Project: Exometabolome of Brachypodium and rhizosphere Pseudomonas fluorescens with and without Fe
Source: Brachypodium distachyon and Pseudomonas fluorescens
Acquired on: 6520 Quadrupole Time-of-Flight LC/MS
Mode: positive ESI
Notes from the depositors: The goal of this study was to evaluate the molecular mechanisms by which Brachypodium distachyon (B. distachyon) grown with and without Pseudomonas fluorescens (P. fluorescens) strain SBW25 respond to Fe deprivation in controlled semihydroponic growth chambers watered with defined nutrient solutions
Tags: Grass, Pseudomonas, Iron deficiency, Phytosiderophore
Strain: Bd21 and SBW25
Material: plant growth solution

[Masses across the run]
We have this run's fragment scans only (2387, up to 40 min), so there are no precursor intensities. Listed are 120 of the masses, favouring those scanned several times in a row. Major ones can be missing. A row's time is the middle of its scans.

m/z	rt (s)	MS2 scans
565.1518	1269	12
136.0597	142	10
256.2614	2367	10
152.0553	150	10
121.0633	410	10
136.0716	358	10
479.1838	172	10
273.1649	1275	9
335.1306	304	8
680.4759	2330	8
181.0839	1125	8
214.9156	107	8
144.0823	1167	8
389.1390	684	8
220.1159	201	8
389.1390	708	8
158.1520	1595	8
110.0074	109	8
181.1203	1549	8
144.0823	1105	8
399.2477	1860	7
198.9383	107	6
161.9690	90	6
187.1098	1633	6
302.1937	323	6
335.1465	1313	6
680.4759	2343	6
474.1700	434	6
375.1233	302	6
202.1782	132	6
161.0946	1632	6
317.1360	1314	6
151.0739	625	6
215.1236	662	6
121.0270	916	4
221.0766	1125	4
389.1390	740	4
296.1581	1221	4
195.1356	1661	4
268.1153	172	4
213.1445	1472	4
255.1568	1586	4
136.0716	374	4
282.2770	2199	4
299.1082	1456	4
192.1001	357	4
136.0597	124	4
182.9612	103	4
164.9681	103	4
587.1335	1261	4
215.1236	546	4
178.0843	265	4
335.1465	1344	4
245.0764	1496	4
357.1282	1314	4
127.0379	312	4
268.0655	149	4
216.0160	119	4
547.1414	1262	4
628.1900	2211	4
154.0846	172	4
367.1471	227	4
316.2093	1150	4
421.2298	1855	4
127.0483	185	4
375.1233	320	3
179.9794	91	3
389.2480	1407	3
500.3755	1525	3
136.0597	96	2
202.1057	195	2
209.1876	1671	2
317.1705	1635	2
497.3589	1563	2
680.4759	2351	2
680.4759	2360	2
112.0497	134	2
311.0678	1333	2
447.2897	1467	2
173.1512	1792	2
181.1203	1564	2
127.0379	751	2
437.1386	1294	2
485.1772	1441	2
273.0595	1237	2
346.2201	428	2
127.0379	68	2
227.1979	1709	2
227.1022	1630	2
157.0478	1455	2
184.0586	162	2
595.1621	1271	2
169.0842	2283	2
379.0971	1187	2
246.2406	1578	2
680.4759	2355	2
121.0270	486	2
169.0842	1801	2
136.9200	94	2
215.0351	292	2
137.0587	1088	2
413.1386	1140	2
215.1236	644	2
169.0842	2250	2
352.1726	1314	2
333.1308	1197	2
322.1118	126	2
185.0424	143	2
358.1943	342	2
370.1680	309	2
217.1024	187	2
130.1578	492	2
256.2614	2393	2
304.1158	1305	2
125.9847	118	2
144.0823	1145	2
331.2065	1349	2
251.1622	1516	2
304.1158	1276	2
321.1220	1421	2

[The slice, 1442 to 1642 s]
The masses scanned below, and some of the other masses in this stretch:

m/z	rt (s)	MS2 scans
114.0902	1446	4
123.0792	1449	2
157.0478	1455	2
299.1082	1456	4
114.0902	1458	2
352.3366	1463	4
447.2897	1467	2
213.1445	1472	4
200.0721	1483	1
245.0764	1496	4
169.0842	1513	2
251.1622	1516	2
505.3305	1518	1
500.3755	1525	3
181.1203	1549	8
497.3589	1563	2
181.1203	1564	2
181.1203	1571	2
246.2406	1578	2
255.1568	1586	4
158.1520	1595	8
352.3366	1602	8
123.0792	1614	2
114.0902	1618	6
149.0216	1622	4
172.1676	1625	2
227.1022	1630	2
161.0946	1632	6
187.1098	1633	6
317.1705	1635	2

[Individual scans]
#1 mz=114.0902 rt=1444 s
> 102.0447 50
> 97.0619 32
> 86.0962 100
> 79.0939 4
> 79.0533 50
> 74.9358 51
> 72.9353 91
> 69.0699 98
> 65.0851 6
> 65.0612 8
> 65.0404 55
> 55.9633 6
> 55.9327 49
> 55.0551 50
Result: Likely formula C6H11NO ([M+H]+, ion C6H12NO+).

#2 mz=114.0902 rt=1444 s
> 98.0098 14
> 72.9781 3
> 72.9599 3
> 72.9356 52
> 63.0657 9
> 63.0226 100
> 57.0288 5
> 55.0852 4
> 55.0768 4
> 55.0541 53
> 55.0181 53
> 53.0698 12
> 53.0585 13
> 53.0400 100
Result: Composition C6H12NO+; not identified further.

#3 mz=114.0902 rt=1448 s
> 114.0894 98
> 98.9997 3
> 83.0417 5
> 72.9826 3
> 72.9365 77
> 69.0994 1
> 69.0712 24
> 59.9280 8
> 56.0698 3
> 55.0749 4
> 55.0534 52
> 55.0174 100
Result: Composition C6H12NO+; not identified further. This scan alone may not settle the call.
Peak formulas, by exact mass: m/z 114.0894 C6H12NO+ precursor; m/z 55.0534 C4H7+; m/z 55.0174 C3H3O+

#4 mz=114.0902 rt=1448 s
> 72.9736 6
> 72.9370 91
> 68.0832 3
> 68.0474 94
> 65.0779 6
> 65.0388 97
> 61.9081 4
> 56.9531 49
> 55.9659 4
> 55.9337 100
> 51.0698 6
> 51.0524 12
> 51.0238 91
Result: Composition C6H12NO+; not identified further. This scan alone may not settle the call. Some main peaks are unassigned, so the spectrum may be mixed.

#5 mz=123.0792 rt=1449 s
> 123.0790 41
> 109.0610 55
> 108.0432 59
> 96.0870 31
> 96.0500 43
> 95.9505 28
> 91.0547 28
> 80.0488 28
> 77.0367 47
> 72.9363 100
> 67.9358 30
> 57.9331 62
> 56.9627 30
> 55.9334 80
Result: Best ion formula, uncertain: C8H11O+. Some main peaks are unassigned, so the spectrum may be mixed.

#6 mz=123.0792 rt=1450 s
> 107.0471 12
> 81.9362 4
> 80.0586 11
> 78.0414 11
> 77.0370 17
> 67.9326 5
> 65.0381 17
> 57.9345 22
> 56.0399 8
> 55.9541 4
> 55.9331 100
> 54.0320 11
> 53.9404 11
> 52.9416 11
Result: Likely formula C8H10O ([M+H]+, ion C8H11O+). Some main peaks are unassigned, so the spectrum may be mixed.

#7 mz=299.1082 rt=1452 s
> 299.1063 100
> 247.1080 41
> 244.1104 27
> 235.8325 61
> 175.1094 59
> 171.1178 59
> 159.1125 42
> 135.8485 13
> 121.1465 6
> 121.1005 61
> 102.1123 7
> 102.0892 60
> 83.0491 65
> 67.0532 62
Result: Best ion formula, uncertain: C12H20NaO7+. This scan alone may not settle the call.

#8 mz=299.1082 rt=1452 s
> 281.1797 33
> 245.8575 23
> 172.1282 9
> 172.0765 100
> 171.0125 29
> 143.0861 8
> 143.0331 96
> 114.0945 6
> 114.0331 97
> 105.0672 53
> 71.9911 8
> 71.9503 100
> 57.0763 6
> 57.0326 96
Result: Composition C12H20NaO7+; not identified further. This scan alone may not settle the call. Some main peaks are unassigned, so the spectrum may be mixed.

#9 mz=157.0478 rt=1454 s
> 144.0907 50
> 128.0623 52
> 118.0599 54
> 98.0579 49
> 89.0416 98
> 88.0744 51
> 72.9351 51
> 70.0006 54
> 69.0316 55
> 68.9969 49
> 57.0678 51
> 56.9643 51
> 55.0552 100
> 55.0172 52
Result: Best ion formula, uncertain: C7H9O4+. Some main peaks are unassigned, so the spectrum may be mixed.

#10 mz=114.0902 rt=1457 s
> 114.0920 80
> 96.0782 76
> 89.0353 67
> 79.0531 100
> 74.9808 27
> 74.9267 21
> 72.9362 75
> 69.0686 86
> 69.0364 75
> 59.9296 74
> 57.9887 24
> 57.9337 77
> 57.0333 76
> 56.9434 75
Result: Neutral losses: H2O + NH3 to 79.0531, CH3NO to 69.0686. Low-mass fragments fit 69.0686 C5H9+, 57.0333 C3H5O+.

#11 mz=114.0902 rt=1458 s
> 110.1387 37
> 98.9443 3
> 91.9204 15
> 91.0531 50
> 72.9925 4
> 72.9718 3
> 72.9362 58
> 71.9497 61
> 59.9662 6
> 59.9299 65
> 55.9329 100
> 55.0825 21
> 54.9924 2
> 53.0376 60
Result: Best ion formula, uncertain: C6H12NO+. Some main peaks are unassigned, so the spectrum may be mixed.

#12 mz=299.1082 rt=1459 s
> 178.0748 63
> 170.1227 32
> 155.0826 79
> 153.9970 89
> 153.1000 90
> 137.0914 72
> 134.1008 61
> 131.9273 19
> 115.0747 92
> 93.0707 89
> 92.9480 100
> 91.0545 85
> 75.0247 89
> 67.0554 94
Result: Best ion formula, uncertain: C12H20NaO7+. This scan alone may not settle the call. Some main peaks are unassigned, so the spectrum may be mixed.

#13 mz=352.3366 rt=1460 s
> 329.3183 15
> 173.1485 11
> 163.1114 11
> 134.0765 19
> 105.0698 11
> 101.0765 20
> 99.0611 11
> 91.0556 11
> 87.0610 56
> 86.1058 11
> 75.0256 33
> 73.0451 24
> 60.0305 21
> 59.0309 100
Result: Low-mass fragments fit 105.0698 C8H9+.

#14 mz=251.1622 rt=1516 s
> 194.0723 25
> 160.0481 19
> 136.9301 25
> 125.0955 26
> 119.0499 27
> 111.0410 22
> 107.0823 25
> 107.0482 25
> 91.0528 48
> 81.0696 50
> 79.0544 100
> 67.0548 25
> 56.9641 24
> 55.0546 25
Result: Likely formula C15H22O3 ([M+H]+, ion C15H23O3+).
Peak formulas, by exact mass: m/z 125.0955 C8H13O+; m/z 107.0482 C7H7O+; m/z 91.0528 C7H7+; m/z 81.0696 C6H9+; m/z 79.0544 C6H7+; m/z 55.0546 C4H7+

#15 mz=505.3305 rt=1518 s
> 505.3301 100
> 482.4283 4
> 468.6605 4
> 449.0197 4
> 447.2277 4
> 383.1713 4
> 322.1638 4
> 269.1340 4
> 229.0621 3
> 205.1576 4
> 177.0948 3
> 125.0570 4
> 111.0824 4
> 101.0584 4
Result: Best ion formula, uncertain: C24H50NaO9+. Another ion of the same compound would help confirm this.

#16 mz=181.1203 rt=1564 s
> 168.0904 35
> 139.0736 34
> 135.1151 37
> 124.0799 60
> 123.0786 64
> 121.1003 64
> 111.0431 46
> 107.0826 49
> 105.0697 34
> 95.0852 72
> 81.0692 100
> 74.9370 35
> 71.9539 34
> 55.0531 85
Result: Composition C11H17O2+; not identified further.
Peak formulas, by exact mass: m/z 139.0736 C8H11O2+; m/z 135.1151 C10H15+; m/z 123.0786 C8H11O+; m/z 121.1003 C9H13+; m/z 111.0431 C6H7O2+; m/z 105.0697 C8H9+; m/z 95.0852 C7H11+; m/z 81.0692 C6H9+; m/z 55.0531 C4H7+
Structure candidates for C11H16O2 [M+H]+, most likely first: Dihydroactinidiolide, CC1(C)CCCC2(C)OC(=O)C=C12, p=31%; 3a,6,6-trimethyl-4,5-dihydro-3H-1-benzofuran-2-one, CC1(C)C=C2OC(=O)CC2(C)CC1, p=6%; 3a,5,6-trimethyl-3,4,7,7a-tetrahydro-2-benzofuran-1-one, CC1=C(C)CC2(C)COC(=O)C2C1, p=5%; 10,10-dimethyl-4-oxatricyclo[5.2.1.01,5]decan-3-one, CC1(C)C2CCC13CC(=O)OC3C2, p=4%; something else, p=54%

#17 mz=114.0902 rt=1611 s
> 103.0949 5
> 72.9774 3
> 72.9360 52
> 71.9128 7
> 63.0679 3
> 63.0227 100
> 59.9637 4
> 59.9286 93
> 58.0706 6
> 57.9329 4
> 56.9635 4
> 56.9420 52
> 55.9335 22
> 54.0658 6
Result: Composition C6H12NO+; not identified further. This scan alone may not settle the call. Some main peaks are unassigned, so the spectrum may be mixed.

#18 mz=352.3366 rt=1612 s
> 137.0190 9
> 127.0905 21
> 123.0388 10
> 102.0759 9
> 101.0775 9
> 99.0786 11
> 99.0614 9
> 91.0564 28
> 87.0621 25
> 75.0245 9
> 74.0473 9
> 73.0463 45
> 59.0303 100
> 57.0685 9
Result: Low-mass fragments fit 57.0685 C4H9+.

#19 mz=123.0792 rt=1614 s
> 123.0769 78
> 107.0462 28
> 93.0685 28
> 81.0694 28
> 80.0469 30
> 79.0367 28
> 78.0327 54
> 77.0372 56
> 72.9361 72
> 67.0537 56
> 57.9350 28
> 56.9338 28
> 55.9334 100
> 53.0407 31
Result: Neutral losses: CH2O to 93.0685, C2H2O to 81.0694, C2H6O to 77.0372. Low-mass fragments fit 93.0685 C7H9+, 81.0694 C6H9+, 78.0327 C5H4N+, 77.0372 C6H5+, 67.0537 C5H7+.

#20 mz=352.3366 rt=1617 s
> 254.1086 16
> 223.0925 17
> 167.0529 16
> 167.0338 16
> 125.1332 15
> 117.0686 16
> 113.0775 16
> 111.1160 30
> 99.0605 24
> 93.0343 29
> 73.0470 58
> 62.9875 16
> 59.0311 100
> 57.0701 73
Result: Low-mass fragments fit 117.0686 C9H9+, 111.1160 C8H15+, 57.0701 C4H9+.

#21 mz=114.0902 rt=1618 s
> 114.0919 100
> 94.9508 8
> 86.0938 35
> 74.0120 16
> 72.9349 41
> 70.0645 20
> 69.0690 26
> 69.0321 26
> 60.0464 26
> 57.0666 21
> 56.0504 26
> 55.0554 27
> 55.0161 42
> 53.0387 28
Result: Neutral losses: CH3NO to 69.0690, C2H7N to 69.0321, C3H9N to 55.0161. Low-mass fragments fit 70.0645 C4H8N+, 69.0690 C5H9+, 53.0387 C4H5+. Possible markers: 70.0645 (proline immonium).

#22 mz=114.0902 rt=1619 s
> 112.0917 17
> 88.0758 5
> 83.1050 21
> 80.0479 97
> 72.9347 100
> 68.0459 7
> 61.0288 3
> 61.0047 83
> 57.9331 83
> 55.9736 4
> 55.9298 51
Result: Likely formula C6H11NO ([M+H]+, ion C6H12NO+). Some main peaks are unassigned, so the spectrum may be mixed.

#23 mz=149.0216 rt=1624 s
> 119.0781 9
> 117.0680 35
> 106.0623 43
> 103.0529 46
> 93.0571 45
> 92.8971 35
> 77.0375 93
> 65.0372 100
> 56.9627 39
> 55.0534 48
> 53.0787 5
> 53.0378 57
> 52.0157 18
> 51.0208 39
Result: Best ion formula, uncertain: C8H5O3+. Some main peaks are unassigned, so the spectrum may be mixed.

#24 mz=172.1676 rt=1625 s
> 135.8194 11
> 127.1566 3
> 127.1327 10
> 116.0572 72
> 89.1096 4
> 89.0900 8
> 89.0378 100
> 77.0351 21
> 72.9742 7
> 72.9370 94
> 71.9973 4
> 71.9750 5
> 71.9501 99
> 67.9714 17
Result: Best ion formula, uncertain: C10H22NO+. This scan alone may not settle the call. Some main peaks are unassigned, so the spectrum may be mixed.

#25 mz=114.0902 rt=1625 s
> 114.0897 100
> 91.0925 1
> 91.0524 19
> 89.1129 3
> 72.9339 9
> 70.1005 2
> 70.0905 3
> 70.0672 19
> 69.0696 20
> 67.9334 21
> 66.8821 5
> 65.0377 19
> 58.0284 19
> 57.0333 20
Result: Likely formula C6H11NO ([M+H]+, ion C6H12NO+).

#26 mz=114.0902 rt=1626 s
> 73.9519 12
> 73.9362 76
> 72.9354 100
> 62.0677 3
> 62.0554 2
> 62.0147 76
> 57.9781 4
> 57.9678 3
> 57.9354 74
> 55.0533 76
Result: Composition C6H12NO+; not identified further. Some main peaks are unassigned, so the spectrum may be mixed.

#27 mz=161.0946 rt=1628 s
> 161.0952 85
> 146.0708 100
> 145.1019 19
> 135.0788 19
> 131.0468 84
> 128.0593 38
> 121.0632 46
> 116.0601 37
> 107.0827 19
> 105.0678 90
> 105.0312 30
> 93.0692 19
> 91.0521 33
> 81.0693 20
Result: Composition C11H13O+; not identified further. This scan alone may not settle the call.

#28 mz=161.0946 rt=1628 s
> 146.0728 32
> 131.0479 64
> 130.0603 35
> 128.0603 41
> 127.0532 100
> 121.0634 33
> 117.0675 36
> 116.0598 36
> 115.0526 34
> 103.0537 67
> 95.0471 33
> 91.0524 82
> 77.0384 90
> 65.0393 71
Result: Composition C11H13O+; not identified further. This scan alone may not settle the call.
Peak formulas, by exact mass: m/z 131.0479 C9H7O+; m/z 128.0603 C10H8+•; m/z 127.0532 C10H7+; m/z 121.0634 C8H9O+; m/z 115.0526 C9H7+; m/z 103.0537 C8H7+; m/z 91.0524 C7H7+; m/z 77.0384 C6H5+

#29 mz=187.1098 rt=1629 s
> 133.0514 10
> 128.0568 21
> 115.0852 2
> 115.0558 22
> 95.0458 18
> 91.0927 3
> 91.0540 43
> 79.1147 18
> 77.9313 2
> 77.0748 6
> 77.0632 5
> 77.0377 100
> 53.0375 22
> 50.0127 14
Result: Best ion formula, uncertain: C13H15O+.
Peak formulas, by exact mass: m/z 91.0540 C7H7+; m/z 77.0377 C6H5+; m/z 53.0375 C4H5+

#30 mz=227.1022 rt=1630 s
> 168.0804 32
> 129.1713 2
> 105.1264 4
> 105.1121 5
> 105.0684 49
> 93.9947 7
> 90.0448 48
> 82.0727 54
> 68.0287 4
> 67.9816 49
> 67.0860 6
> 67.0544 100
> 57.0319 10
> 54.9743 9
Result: Likely formula C13H16O2 ([M+Na]+, ion C13H16NaO2+). This scan alone may not settle the call.
Peak formulas, by exact mass: m/z 105.0684 C8H9+; m/z 90.0448 C7H6+•; m/z 67.0544 C5H7+
Structure candidates for C13H16O2 [M+Na]+, most likely first: Phenethyl senecioate, CC(C)=CC(=O)OCCc1ccccc1, p=15%; 3-Hexenyl benzoate, CCC=CCCOC(=O)c1ccccc1, p=8%; Benzyl 2,3-dimethyl-2-butenoate, CC(C)=C(C)C(=O)OCc1ccccc1, p=8%; 1-phenylheptane-1,2-dione, CCCCCC(=O)C(=O)c1ccccc1, p=4%; 2'-oxosattabacin, CC(C)CC(=O)C(O)=Cc1ccccc1, p=3%; something else, p=62%

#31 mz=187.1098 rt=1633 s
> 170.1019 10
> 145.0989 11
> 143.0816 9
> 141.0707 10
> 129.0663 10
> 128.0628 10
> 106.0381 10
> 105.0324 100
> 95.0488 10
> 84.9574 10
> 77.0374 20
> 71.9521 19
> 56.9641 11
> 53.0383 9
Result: Best ion formula, uncertain: C13H15O+.
Peak formulas, by exact mass: m/z 105.0324 C7H5O+; m/z 95.0488 C6H7O+; m/z 77.0374 C6H5+; m/z 53.0383 C4H5+

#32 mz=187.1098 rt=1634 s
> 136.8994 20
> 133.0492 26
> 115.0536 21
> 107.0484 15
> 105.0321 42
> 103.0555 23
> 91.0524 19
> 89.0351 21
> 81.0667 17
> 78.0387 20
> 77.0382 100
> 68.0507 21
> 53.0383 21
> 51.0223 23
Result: Best ion formula, uncertain: C13H15O+.
Peak formulas, by exact mass: m/z 115.0536 C9H7+; m/z 107.0484 C7H7O+; m/z 105.0321 C7H5O+; m/z 77.0382 C6H5+; m/z 53.0383 C4H5+; m/z 51.0223 C4H3+

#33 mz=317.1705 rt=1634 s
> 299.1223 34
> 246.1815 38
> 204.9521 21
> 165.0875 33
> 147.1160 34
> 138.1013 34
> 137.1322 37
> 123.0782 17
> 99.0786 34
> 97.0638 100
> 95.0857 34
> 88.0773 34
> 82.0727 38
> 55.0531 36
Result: Best ion formula, uncertain: C17H26NaO4+.
Peak formulas, by exact mass: m/z 165.0875 C8H14NaO2+; m/z 147.1160 C11H15+; m/z 137.1322 C10H17+; m/z 99.0786 C6H11O+; m/z 97.0638 C6H9O+; m/z 95.0857 C7H11+; m/z 55.0531 C4H7+
Structure candidates for C17H26O4 [M+Na]+, most likely first: Embelin, CCCCCCCCCCCC1=C(O)C(=O)C=C(O)C1=O, p=24%; nonyl 4-hydroxy-3-methoxybenzoate, CCCCCCCCCOC(=O)c1ccc(O)c(OC)c1, p=6%; octyl 2-(4-hydroxy-3-methoxyphenyl)acetate, CCCCCCCCOC(=O)Cc1ccc(O)c(OC)c1, p=5%; CCCCCCC(C)(C(=O)O)c1cc(OC)cc(OC)c1 (in silico), p=3%; something else, p=62%

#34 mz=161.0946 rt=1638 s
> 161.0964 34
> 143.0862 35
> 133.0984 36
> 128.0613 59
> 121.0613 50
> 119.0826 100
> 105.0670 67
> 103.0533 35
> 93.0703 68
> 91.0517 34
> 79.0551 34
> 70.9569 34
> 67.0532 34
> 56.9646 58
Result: Composition C11H13O+; not identified further. This scan alone may not settle the call. Some main peaks are unassigned, so the spectrum may be mixed.

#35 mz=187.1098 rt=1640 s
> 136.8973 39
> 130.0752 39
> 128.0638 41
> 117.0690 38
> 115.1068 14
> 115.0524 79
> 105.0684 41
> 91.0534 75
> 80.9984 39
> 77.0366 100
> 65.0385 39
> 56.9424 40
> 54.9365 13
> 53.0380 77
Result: Likely formula C13H14O ([M+H]+, ion C13H15O+).
Peak formulas, by exact mass: m/z 117.0690 C9H9+; m/z 115.0524 C9H7+; m/z 105.0684 C8H9+; m/z 91.0534 C7H7+; m/z 65.0385 C5H5+; m/z 53.0380 C4H5+

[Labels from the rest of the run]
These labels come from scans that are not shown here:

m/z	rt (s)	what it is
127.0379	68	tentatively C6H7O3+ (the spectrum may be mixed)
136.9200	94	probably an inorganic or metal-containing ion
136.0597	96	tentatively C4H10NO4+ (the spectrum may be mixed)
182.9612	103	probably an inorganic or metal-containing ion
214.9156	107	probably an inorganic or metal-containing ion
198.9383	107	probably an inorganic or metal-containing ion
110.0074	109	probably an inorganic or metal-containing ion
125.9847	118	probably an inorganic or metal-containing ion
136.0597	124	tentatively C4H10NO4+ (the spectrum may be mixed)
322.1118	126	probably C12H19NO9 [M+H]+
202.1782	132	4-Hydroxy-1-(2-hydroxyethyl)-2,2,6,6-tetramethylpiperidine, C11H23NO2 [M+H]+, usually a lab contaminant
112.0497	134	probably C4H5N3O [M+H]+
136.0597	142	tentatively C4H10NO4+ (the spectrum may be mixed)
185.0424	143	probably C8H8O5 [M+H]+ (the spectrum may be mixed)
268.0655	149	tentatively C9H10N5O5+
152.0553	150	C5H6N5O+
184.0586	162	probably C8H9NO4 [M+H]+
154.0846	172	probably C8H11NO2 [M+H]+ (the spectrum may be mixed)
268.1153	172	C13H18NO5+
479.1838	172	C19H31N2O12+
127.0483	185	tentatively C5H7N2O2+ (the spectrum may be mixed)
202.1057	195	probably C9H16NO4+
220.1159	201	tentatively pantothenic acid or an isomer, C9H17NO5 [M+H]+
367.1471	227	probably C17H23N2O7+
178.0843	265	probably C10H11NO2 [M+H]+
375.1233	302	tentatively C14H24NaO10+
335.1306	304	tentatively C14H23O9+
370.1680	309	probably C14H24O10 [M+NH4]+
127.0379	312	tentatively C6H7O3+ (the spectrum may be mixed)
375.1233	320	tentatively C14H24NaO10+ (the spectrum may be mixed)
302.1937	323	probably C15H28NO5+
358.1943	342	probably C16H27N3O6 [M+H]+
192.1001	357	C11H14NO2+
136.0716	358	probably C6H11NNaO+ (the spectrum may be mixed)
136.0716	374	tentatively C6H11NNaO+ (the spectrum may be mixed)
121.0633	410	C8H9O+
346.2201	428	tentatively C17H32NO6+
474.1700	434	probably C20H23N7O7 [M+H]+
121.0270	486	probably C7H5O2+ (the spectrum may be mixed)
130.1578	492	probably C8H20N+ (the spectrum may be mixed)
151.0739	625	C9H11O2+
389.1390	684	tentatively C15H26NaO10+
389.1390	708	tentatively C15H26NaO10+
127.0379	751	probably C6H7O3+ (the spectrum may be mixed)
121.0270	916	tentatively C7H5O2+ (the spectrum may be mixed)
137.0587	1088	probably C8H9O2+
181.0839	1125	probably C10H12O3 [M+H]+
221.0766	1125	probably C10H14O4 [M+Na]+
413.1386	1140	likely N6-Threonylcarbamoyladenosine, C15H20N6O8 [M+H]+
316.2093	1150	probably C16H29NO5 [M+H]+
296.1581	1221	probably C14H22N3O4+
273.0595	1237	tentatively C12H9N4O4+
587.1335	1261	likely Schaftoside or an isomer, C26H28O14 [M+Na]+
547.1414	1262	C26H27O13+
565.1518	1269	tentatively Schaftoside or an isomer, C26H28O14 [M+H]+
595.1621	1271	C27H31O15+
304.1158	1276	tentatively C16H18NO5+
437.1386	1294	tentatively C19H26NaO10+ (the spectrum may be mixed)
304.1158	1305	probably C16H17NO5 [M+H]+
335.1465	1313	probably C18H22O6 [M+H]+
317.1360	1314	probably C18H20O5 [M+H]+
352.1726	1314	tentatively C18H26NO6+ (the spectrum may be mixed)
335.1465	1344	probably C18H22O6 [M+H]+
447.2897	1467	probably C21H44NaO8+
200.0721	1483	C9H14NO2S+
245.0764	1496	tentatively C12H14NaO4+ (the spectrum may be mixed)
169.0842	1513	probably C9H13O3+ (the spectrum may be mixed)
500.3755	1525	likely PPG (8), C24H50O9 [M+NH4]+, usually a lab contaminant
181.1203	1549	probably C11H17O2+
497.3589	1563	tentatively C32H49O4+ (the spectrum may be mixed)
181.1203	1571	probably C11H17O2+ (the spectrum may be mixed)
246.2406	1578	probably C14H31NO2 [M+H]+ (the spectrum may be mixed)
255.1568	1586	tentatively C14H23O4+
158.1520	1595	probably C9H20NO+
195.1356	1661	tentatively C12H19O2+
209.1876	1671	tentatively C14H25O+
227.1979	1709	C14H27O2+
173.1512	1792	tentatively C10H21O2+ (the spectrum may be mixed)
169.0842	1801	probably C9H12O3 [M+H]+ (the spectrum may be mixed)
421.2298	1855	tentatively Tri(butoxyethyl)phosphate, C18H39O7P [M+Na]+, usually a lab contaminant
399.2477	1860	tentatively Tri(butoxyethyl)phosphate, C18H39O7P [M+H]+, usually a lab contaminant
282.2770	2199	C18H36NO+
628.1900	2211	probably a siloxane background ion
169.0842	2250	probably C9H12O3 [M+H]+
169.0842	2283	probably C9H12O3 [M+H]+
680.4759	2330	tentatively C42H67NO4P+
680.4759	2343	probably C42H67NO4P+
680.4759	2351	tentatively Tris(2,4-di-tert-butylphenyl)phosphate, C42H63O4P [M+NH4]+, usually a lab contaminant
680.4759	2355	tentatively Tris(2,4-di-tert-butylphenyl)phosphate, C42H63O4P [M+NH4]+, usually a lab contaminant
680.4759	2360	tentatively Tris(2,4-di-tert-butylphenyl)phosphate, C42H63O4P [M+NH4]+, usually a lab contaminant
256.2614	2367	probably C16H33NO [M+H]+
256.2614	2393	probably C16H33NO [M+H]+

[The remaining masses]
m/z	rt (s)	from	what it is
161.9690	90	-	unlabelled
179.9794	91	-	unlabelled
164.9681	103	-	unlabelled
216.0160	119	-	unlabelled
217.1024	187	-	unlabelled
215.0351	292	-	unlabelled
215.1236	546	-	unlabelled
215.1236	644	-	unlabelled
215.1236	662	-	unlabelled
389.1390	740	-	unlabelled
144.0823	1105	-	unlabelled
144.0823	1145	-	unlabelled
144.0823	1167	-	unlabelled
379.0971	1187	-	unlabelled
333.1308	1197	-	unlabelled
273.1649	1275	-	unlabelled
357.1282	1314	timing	probably [M+Na]+ of the molecule that gives 335.1465 (C18H22O6)
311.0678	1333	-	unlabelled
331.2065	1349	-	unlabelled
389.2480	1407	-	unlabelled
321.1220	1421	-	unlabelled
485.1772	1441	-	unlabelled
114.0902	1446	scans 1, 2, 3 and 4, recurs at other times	probably C6H11NO [M+H]+ (perhaps background, or a peak's tail)
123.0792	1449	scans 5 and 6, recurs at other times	probably C8H10O [M+H]+ (the spectrum may be mixed) (perhaps background, or a peak's tail)
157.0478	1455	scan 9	tentatively C7H9O4+ (the spectrum may be mixed)
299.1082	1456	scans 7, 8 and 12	tentatively C12H20NaO7+
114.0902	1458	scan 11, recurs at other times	tentatively C6H12NO+ (the spectrum may be mixed) (perhaps background, or a peak's tail)
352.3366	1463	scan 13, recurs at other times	unlabelled (perhaps background, or a peak's tail)
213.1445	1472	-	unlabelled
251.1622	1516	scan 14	probably C15H22O3 [M+H]+
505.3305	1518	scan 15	tentatively C24H50NaO9+
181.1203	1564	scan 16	C11H17O2+
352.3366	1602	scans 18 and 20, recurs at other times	unlabelled (perhaps background, or a peak's tail)
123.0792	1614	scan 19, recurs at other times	unlabelled (perhaps background, or a peak's tail)
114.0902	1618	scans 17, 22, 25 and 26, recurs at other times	probably C6H11NO [M+H]+ (the spectrum may be mixed) (perhaps background, or a peak's tail)
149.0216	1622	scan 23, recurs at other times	tentatively C8H5O3+ (the spectrum may be mixed) (perhaps background, or a peak's tail)
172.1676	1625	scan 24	tentatively C10H22NO+ (the spectrum may be mixed)
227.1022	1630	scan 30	probably C13H16O2 [M+Na]+
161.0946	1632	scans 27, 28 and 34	probably C11H13O+
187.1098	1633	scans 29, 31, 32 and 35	probably C13H14O [M+H]+
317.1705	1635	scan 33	tentatively C17H26NaO4+

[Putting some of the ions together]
- At 1313 s, 2 masses probably come from one molecule, C18H22O6: 335.1465 [M+H]+ and 357.1282 [M+Na]+.